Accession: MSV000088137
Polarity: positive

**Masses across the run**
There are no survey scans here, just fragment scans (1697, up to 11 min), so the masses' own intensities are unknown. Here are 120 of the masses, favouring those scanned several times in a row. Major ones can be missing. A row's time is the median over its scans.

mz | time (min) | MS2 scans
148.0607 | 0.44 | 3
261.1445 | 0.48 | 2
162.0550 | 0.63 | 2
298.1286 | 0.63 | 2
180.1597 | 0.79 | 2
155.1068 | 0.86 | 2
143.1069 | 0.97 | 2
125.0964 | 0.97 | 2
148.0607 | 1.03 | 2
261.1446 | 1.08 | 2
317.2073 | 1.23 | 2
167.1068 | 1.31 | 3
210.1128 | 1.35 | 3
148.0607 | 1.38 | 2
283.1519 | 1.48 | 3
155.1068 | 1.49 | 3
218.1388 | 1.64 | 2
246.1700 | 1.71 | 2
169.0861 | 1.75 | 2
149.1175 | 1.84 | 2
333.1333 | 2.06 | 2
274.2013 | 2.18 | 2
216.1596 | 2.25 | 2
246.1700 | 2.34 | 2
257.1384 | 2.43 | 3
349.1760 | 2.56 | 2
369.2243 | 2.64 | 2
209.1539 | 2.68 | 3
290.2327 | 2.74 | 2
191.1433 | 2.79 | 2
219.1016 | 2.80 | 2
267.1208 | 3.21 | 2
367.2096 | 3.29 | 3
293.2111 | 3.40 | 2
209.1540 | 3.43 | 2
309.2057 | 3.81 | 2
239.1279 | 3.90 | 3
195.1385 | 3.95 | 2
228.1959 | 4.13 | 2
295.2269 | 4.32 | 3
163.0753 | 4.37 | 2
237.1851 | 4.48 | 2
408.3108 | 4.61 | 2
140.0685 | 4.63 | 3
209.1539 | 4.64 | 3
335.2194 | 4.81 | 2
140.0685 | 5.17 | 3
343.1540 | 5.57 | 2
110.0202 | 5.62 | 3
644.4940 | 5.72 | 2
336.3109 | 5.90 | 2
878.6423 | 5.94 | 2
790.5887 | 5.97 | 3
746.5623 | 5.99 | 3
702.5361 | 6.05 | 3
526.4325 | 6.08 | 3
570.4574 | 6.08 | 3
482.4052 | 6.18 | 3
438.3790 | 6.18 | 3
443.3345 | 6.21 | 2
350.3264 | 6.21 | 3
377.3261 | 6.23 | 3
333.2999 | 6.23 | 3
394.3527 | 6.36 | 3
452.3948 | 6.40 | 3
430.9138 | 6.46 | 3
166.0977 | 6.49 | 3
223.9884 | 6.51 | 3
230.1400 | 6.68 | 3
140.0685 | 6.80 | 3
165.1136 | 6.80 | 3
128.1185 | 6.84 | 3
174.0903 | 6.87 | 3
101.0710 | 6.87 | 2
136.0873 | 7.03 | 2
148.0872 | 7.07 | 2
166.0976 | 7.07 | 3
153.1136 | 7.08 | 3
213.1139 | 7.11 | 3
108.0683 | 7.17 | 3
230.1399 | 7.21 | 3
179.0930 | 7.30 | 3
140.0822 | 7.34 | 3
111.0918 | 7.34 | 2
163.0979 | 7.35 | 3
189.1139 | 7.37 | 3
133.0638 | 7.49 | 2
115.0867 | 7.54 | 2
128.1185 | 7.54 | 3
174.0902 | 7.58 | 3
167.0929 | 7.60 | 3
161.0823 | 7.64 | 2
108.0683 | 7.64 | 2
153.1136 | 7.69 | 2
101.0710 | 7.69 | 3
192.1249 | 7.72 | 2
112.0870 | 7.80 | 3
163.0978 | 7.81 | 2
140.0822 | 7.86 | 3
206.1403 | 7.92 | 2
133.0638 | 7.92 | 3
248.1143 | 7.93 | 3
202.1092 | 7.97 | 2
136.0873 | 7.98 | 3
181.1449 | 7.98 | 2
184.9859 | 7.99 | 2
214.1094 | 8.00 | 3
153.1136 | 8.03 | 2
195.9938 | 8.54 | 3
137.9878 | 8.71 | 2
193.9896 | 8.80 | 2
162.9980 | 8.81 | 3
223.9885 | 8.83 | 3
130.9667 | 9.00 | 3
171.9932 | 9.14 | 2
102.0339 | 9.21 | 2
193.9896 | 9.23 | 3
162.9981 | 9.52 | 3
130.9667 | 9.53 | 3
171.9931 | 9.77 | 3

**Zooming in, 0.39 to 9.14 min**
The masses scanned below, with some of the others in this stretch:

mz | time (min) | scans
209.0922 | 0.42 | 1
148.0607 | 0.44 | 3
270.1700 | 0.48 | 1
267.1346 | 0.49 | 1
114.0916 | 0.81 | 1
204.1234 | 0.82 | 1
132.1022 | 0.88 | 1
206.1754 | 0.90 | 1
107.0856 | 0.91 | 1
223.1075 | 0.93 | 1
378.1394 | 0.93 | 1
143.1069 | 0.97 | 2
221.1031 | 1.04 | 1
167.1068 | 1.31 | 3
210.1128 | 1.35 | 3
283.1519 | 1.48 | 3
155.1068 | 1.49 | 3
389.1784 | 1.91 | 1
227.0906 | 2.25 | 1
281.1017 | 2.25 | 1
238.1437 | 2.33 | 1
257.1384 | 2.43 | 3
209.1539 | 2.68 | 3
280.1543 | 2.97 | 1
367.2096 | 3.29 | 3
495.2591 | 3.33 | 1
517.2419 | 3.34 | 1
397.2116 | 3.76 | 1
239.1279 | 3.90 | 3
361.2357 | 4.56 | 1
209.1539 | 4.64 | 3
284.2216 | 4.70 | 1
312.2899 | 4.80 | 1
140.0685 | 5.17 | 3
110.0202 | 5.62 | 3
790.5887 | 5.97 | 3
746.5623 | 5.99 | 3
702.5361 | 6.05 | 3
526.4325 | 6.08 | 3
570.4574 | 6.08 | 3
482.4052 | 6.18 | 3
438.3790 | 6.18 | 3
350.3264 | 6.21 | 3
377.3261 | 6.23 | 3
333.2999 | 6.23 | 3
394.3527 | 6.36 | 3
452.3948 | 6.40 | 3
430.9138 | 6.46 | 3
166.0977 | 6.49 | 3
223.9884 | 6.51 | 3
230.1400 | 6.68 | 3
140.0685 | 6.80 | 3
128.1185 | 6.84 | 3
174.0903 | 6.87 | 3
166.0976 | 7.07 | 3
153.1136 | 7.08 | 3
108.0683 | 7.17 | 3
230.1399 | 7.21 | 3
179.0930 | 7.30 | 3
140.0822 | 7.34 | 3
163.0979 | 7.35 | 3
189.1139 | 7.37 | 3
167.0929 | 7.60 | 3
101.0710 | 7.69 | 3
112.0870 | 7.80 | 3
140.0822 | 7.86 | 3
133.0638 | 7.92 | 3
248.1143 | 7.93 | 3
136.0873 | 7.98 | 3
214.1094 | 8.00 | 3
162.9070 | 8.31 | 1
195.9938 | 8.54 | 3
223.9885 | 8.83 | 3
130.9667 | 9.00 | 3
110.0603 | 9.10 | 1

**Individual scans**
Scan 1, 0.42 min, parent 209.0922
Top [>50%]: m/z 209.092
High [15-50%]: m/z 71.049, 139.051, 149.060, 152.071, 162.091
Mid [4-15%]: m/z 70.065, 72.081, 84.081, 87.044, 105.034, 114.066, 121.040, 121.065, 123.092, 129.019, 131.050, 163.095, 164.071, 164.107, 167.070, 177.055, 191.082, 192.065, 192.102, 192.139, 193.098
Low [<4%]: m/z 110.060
[M+H]+ of C10H12N2O3; a weak lead is 2-(butanoylamino)pyridine-3-carboxylic acid, CCCC(=O)Nc1ncccc1C(=O)O or something close to it.
Candidates for C10H12N2O3 [M+H]+, with the chance of each:
2-(butanoylamino)pyridine-3-carboxylic acid, CCCC(=O)Nc1ncccc1C(=O)O 35%
O=C(C=Cc1c[nH]cn1)OCC=CCO (in silico) 3%
other 62%
Peak assignments:
m/z 70.065 C4H8N+
m/z 71.049 C4H7O+
m/z 72.081 C4H10N+
m/z 84.081 C5H10N+
m/z 87.044 C4H7O2+
m/z 105.034 C7H5O+
m/z 110.060 C6H8NO+
m/z 121.040 C6H5N2O+
m/z 121.065 C8H9O+
m/z 123.092 C7H11N2+
m/z 131.050 C9H7O+
m/z 139.051 C6H7N2O2+
m/z 149.060 C9H9O2+
m/z 152.071 C8H10NO2+
m/z 164.071 C9H10NO2+
m/z 167.070 C9H11O3+
m/z 191.082 C10H11N2O2+
m/z 192.065 C10H10NO3+
m/z 209.092 C10H13N2O3+ precursor

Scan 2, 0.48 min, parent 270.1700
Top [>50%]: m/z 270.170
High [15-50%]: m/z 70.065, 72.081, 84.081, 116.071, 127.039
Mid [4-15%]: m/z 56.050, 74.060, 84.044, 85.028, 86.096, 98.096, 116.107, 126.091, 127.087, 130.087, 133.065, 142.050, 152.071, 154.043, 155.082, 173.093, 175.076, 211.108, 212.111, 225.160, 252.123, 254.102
Likely formula C14H23NO4 ([M+H]+, ion C14H24NO4+).
Peak assignments:
m/z 56.050 C3H6N+
m/z 70.065 C4H8N+
m/z 72.081 C4H10N+
m/z 74.060 C3H8NO+
m/z 84.044 C4H6NO+
m/z 84.081 C5H10N+
m/z 85.028 C4H5O2+
m/z 86.096 C5H12N+
m/z 98.096 C6H12N+
m/z 116.071 C5H10NO2+
m/z 116.107 C6H14NO+
m/z 126.091 C7H12NO+
m/z 127.039 C6H7O3+
m/z 130.087 C6H12NO2+
m/z 133.065 C9H9O+
m/z 142.050 C6H8NO3+
m/z 152.071 C8H10NO2+
m/z 175.076 C11H11O2+
m/z 270.170 C14H24NO4+ precursor

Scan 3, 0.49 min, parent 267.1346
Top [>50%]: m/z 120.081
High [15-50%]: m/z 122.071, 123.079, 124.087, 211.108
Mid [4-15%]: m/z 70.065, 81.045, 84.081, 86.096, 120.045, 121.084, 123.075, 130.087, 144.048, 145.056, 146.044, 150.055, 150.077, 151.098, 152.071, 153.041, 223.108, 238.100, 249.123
Ion formula probably C13H19N2O4+. A better scan would help confirm this.

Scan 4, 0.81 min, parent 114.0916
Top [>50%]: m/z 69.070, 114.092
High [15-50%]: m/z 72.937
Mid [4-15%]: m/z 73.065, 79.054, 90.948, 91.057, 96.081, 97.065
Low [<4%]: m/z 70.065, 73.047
Composition C6H12NO+; not identified further.
Peak assignments:
m/z 69.070 C5H9+
m/z 70.065 C4H8N+
m/z 73.065 C4H9O+
m/z 79.054 C6H7+
m/z 96.081 C6H10N+
m/z 97.065 C6H9O+
m/z 114.092 C6H12NO+ precursor

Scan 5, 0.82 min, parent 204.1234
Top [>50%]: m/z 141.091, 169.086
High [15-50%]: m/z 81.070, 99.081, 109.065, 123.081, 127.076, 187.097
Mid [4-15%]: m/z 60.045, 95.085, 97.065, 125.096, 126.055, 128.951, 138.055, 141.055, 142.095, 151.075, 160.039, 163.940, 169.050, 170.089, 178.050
Composition C9H18NO4+; not identified further.
Peak assignments:
m/z 81.070 C6H9+
m/z 95.085 C7H11+
m/z 97.065 C6H9O+
m/z 99.081 C6H11O+
m/z 109.065 C7H9O+
m/z 123.081 C8H11O+
m/z 125.096 C8H13O+
m/z 127.076 C7H11O2+
m/z 141.055 C7H9O3+
m/z 141.091 C8H13O2+
m/z 151.075 C9H11O2+
m/z 169.086 C9H13O3+
m/z 187.097 C9H15O4+

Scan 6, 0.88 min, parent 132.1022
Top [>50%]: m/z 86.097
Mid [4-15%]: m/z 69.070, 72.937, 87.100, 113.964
Composition C6H14NO2+; not identified further. May be an in-source fragment.
Peak assignments:
m/z 69.070 C5H9+
m/z 86.097 C5H12N+

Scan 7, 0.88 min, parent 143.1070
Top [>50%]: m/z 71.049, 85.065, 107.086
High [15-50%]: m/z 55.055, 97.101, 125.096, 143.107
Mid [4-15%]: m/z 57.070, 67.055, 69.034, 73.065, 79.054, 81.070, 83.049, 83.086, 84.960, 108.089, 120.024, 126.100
Composition C8H15O2+; not identified further.
Peak assignments:
m/z 55.055 C4H7+
m/z 57.070 C4H9+
m/z 67.055 C5H7+
m/z 69.034 C4H5O+
m/z 71.049 C4H7O+
m/z 73.065 C4H9O+
m/z 79.054 C6H7+
m/z 81.070 C6H9+
m/z 83.049 C5H7O+
m/z 83.086 C6H11+
m/z 85.065 C5H9O+
m/z 97.101 C7H13+
m/z 107.086 C8H11+
m/z 125.096 C8H13O+
m/z 143.107 C8H15O2+ precursor

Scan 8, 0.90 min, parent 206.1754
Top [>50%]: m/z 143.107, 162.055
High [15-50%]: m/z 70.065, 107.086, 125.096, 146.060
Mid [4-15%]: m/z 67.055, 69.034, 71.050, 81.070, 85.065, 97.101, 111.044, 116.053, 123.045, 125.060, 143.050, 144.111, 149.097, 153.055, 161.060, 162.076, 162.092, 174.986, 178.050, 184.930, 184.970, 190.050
Composition C10H24NO3+; not identified further.
Peak assignments:
m/z 67.055 C5H7+
m/z 69.034 C4H5O+
m/z 71.050 C4H7O+
m/z 81.070 C6H9+
m/z 85.065 C5H9O+
m/z 97.101 C7H13+
m/z 107.086 C8H11+
m/z 125.096 C8H13O+
m/z 143.107 C8H15O2+

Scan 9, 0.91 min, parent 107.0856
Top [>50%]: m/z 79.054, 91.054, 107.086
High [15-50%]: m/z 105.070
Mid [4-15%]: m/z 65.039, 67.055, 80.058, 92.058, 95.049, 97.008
Composition C8H11+; not identified further.
Peak assignments:
m/z 65.039 C5H5+
m/z 67.055 C5H7+
m/z 79.054 C6H7+
m/z 91.054 C7H7+
m/z 107.086 C8H11+ precursor

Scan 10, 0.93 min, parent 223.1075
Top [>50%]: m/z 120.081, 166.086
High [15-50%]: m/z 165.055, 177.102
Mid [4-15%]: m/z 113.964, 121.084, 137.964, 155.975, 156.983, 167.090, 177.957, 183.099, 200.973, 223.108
[M+H]+ of C11H14N2O3: Glycyl-phenylalanine, NCC(=O)NC(Cc1ccccc1)C(=O)O, or an isomer much like it.
Peak assignments:
m/z 120.081 C8H10N+
m/z 165.055 C9H9O3+
m/z 166.086 C9H12NO2+
m/z 177.102 C10H13N2O+
m/z 223.108 C11H15N2O3+ precursor

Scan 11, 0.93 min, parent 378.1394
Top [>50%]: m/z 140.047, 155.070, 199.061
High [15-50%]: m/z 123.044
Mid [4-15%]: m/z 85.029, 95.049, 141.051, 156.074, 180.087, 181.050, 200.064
[M+NH4]+ of C15H20O10: Glucosyringic acid, COc1cc(C(=O)O)cc(OC)c1OC1OC(CO)C(O)C(O)C1O, or an isomer much like it.
Candidates for C15H20O10 [M+NH4]+, with the chance of each:
Glucosyringic acid, COc1cc(C(=O)O)cc(OC)c1OC1OC(CO)C(O)C(O)C1O 40%
Benzoic acid + 1O, 2MeO, O-Hex, COc1cc(C(=O)OC2OC(CO)C(O)C(O)C2O)cc(OC)c1O 12%
other 48%
Peak assignments:
m/z 85.029 C4H5O2+
m/z 95.049 C6H7O+
m/z 123.044 C7H7O2+
m/z 140.047 C7H8O3+•
m/z 155.070 C8H11O3+
m/z 180.087 C6H14NO5+
m/z 181.050 C9H9O4+
m/z 199.061 C9H11O5+

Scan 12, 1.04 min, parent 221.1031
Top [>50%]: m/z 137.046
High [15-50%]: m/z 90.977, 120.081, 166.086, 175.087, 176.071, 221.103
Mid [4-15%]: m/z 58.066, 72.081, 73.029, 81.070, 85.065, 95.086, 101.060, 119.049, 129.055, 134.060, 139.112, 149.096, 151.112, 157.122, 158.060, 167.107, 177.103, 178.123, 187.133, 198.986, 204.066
Ion formula probably C10H13N4O2+.
Candidates for C10H12N4O2 [M+H]+, with the chance of each:
7-(4-oxopentan-2-yl)-1H-purin-6-one, CC(=O)CC(C)n1cnc2nc[nH]c(=O)c21 4%
9-(4-oxopentan-2-yl)-1H-purin-6-one, CC(=O)CC(C)n1cnc2c(=O)[nH]cnc21 4%
2-(6-oxo-1H-purin-7-yl)pentanal, CCCC(C=O)n1cnc2nc[nH]c(=O)c21 4%
other 88%
Peak assignments:
m/z 58.066 C3H8N+
m/z 72.081 C4H10N+
m/z 73.029 C3H5O2+
m/z 81.070 C6H9+
m/z 85.065 C5H9O+
m/z 95.086 C7H11+
m/z 101.060 C5H9O2+
m/z 119.049 C8H7O+
m/z 120.081 C8H10N+
m/z 134.060 C8H8NO+
m/z 137.046 C5H5N4O+
m/z 166.086 C9H12NO2+
m/z 221.103 C10H13N4O2+ precursor

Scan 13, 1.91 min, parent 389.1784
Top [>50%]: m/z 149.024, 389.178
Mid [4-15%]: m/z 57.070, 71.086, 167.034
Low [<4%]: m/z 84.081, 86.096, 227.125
Fragments with one fitting formula: 84.081 C5H10N+, 71.086 C5H11+, 57.070 C4H9+.

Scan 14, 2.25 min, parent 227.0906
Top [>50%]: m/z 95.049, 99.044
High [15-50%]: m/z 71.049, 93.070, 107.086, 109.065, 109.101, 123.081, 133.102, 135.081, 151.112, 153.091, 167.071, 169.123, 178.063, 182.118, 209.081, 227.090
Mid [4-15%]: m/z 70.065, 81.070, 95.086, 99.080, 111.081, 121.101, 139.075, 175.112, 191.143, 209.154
Likely formula C11H14O5 ([M+H]+, ion C11H15O5+).
Peak assignments:
m/z 71.049 C4H7O+
m/z 81.070 C6H9+
m/z 93.070 C7H9+
m/z 95.049 C6H7O+
m/z 95.086 C7H11+
m/z 99.044 C5H7O2+
m/z 99.080 C6H11O+
m/z 107.086 C8H11+
m/z 109.065 C7H9O+
m/z 109.101 C8H13+
m/z 111.081 C7H11O+
m/z 121.101 C9H13+
m/z 123.081 C8H11O+
m/z 135.081 C9H11O+
m/z 139.075 C8H11O2+
m/z 153.091 C9H13O2+
m/z 167.071 C9H11O3+
m/z 178.063 C10H10O3+•
m/z 209.081 C11H13O4+
m/z 227.090 C11H15O5+ precursor

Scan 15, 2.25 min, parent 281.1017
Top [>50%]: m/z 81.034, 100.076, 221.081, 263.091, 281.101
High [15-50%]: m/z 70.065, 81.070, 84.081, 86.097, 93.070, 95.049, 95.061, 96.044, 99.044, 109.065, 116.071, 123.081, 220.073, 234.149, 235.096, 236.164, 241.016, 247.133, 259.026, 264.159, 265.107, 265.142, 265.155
Mass differences fit H2O to 263.091, CH2O2 to 235.096, C2H4O2 to 221.081. Fragments with one fitting formula: 123.081 C8H11O+, 116.071 C5H10NO2+, 109.065 C7H9O+, 100.076 C5H10NO+, 99.044 C5H7O2+, 96.044 C5H6NO+, 95.061 C5H7N2+, 95.049 C6H7O+, 93.070 C7H9+, 86.097 C5H12N+, 84.081 C5H10N+, 81.070 C6H9+, 81.034 C5H5O+, 70.065 C4H8N+.

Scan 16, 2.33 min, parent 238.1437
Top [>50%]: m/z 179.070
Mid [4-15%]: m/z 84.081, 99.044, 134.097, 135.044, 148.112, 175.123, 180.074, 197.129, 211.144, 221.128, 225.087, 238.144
Likely formula C13H20NO3 ([M]+, ion C13H20NO3+).
Candidates for C13H20NO3 [M]+, with the chance of each:
2-(4-methoxybenzoyl)oxyethyl-trimethylazanium, COc1ccc(C(=O)OCC[N+](C)(C)C)cc1 38%
COc1cccc(C(=O)OCC[N+](C)(C)C)c1 (in silico) 4%
other 58%
Peak assignments:
m/z 84.081 C5H10N+
m/z 99.044 C5H7O2+
m/z 134.097 C9H12N+
m/z 135.044 C8H7O2+
m/z 148.112 C10H14N+
m/z 179.070 C10H11O3+
m/z 238.144 C13H20NO3+ precursor

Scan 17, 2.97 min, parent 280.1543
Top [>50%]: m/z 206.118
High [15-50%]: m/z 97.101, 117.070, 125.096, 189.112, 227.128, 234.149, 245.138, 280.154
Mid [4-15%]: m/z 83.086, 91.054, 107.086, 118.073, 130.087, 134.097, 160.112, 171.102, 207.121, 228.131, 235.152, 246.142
Ion formula probably C15H22NO4+. This ion alone may not settle the call.
Peak assignments:
m/z 83.086 C6H11+
m/z 91.054 C7H7+
m/z 97.101 C7H13+
m/z 107.086 C8H11+
m/z 117.070 C9H9+
m/z 125.096 C8H13O+
m/z 130.087 C6H12NO2+
m/z 134.097 C9H12N+
m/z 160.112 C11H14N+
m/z 171.102 C9H15O3+
m/z 189.112 C9H17O4+
m/z 206.118 C12H16NO2+
m/z 227.128 C12H19O4+
m/z 234.149 C14H20NO2+
m/z 280.154 C15H22NO4+ precursor

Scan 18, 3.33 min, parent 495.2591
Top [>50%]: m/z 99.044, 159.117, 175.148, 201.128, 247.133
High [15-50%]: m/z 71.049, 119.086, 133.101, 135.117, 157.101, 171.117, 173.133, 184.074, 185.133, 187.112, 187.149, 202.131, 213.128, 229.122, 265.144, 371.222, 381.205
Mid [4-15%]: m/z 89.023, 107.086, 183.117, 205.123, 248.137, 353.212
Fragments with one fitting formula: 173.133 C13H17+, 171.117 C13H15+, 159.117 C12H15+, 157.101 C12H13+, 135.117 C10H15+, 133.101 C10H13+, 119.086 C9H11+, 107.086 C8H11+, 99.044 C5H7O2+, 89.023 C3H5O3+, 71.049 C4H7O+.

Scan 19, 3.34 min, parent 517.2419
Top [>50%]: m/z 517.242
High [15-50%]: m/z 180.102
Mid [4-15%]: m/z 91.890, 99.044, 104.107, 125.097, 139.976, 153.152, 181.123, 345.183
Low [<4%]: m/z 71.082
Ion formula probably C26H38NaO9+. This ion alone may not settle the call.

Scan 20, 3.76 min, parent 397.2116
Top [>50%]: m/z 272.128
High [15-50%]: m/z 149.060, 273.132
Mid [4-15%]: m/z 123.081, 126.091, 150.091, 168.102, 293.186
Ion formula probably C23H29N2O4+. A better scan would help confirm this.
Peak assignments:
m/z 123.081 C8H11O+
m/z 126.091 C7H12NO+
m/z 149.060 C9H9O2+
m/z 150.091 C9H12NO+
m/z 168.102 C9H14NO2+
m/z 272.128 C16H18NO3+
m/z 293.186 C16H25N2O3+

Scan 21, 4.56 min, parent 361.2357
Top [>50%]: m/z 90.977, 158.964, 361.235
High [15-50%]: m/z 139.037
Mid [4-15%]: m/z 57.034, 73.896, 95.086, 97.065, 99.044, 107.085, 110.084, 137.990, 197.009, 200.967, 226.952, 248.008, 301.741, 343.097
Ion formula probably C20H34NaO4+. A better scan would help confirm this. Some main peaks are unassigned, so the spectrum may be mixed.

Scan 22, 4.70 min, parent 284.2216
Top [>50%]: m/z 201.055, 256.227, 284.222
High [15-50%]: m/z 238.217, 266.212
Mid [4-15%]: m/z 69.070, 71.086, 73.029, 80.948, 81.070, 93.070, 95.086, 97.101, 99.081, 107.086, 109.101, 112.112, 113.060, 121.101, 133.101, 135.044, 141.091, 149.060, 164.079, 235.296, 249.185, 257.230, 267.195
Composition C16H30NO3+; not identified further.
Peak assignments:
m/z 69.070 C5H9+
m/z 71.086 C5H11+
m/z 73.029 C3H5O2+
m/z 81.070 C6H9+
m/z 93.070 C7H9+
m/z 95.086 C7H11+
m/z 97.101 C7H13+
m/z 99.081 C6H11O+
m/z 107.086 C8H11+
m/z 109.101 C8H13+
m/z 112.112 C7H14N+
m/z 113.060 C6H9O2+
m/z 121.101 C9H13+
m/z 133.101 C10H13+
m/z 135.044 C8H7O2+
m/z 141.091 C8H13O2+
m/z 149.060 C9H9O2+
m/z 238.217 C15H28NO+
m/z 249.185 C16H25O2+
m/z 256.227 C15H30NO2+
m/z 266.212 C16H28NO2+
m/z 284.222 C16H30NO3+ precursor

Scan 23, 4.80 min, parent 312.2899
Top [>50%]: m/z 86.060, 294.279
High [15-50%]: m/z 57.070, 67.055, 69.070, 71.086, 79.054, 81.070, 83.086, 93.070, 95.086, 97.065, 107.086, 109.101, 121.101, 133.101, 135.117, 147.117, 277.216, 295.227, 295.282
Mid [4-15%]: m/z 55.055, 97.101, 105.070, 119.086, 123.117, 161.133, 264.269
Tentatively the lipid SPB 19:2;O2 (C19H37NO2, [M+H]+).
Peak assignments:
m/z 55.055 C4H7+
m/z 57.070 C4H9+
m/z 67.055 C5H7+
m/z 69.070 C5H9+
m/z 71.086 C5H11+
m/z 79.054 C6H7+
m/z 81.070 C6H9+
m/z 83.086 C6H11+
m/z 86.060 C4H8NO+
m/z 93.070 C7H9+
m/z 95.086 C7H11+
m/z 97.065 C6H9O+
m/z 97.101 C7H13+
m/z 105.070 C8H9+
m/z 107.086 C8H11+
m/z 109.101 C8H13+
m/z 119.086 C9H11+
m/z 121.101 C9H13+
m/z 123.117 C9H15+
m/z 133.101 C10H13+
m/z 135.117 C10H15+
m/z 147.117 C11H15+
m/z 161.133 C12H17+
m/z 264.269 C18H34N+
m/z 294.279 C19H36NO+

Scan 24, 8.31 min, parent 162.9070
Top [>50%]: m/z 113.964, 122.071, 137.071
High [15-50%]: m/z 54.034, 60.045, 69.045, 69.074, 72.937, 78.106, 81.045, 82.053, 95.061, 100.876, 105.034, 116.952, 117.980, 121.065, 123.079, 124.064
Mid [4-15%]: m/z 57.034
No confident match or formula.

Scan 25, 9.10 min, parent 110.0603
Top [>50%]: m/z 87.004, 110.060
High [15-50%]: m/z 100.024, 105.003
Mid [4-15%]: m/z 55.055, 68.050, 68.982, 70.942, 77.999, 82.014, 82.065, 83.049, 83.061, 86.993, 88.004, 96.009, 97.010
Ion formula probably C6H8NO+. A better scan would help confirm this. Some main peaks are unassigned, so the spectrum may be mixed.

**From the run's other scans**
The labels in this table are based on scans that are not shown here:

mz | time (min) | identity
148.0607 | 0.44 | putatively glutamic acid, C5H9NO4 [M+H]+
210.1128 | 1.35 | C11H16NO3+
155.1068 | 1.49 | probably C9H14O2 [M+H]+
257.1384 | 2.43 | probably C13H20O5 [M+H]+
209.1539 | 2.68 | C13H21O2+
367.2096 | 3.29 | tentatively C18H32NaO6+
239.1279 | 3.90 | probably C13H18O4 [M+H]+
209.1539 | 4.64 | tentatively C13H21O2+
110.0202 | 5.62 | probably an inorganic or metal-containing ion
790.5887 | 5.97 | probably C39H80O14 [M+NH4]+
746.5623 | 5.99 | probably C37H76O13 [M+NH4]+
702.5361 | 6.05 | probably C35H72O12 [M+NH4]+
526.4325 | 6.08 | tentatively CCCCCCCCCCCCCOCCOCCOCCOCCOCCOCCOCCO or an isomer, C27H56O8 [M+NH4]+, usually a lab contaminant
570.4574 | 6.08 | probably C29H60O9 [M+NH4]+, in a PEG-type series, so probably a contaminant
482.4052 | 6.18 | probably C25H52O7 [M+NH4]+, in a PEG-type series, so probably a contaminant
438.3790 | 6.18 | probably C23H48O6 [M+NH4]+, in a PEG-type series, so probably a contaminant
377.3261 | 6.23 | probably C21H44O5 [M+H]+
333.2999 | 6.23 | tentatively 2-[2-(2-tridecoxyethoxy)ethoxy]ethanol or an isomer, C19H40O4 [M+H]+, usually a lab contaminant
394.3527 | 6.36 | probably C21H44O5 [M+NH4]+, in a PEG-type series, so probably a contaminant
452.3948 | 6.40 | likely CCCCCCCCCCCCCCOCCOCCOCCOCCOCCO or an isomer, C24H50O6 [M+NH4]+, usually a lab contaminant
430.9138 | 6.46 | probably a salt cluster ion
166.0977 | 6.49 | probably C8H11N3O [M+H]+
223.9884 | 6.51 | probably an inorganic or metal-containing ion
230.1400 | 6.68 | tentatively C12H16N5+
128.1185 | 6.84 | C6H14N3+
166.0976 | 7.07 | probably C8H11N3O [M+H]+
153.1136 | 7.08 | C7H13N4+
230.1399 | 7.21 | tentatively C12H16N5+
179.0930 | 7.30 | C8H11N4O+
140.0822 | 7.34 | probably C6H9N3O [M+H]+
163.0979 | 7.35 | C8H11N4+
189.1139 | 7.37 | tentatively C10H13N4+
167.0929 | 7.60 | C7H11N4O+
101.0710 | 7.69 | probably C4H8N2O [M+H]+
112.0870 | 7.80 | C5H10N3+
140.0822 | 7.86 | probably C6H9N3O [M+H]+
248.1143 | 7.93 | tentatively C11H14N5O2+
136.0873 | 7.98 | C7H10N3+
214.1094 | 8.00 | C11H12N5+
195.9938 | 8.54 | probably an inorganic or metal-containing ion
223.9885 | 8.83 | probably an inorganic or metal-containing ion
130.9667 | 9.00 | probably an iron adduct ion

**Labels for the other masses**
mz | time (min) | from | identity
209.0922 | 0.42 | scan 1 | tentatively 2-(butanoylamino)pyridine-3-carboxylic acid or an isomer, C10H12N2O3 [M+H]+
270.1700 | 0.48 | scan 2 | probably C14H23NO4 [M+H]+
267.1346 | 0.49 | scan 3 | tentatively C13H19N2O4+
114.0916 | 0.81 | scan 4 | C6H12NO+
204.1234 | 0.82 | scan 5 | C9H18NO4+
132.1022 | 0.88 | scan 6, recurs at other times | C6H14NO2+ (perhaps background, or a peak's tail)
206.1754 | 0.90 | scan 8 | C10H24NO3+
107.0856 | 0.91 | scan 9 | C8H11+
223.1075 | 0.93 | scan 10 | Glycyl-phenylalanine or an isomer, C11H14N2O3 [M+H]+
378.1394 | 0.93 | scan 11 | Glucosyringic acid or an isomer, C15H20O10 [M+NH4]+
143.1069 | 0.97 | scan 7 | C8H15O2+
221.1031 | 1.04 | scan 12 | tentatively C10H13N4O2+
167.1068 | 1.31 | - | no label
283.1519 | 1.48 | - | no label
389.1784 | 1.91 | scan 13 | no label
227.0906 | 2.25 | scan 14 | probably C11H14O5 [M+H]+
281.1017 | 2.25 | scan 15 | no label
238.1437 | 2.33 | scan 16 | probably C13H20NO3 [M]+
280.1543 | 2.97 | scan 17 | tentatively C15H22NO4+
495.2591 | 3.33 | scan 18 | no label
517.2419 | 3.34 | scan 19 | tentatively C26H38NaO9+
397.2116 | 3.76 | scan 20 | tentatively C23H29N2O4+
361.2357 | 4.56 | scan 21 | tentatively C20H34NaO4+ (the spectrum may be mixed)
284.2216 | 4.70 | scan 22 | C16H30NO3+
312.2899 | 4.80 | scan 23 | tentatively SPB 19:2;O2, C19H37NO2 [M+H]+
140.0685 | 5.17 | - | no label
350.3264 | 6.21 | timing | probably [M+NH4]+ of the molecule that gives 333.2999 (tentatively 2-[2-(2-tridecoxyethoxy)ethoxy]ethanol or an isomer), usually a lab contaminant
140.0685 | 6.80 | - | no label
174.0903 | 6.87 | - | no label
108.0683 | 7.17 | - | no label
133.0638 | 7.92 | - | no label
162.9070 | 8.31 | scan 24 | no label
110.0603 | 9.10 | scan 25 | tentatively C6H8NO+ (the spectrum may be mixed)

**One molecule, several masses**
- At 6.23 min, 2 masses probably come from one molecule, tentatively 2-[2-(2-tridecoxyethoxy)ethoxy]ethanol or an isomer (C19H40O4), usually a lab contaminant: 333.2999 [M+H]+ and 350.3264 [M+NH4]+.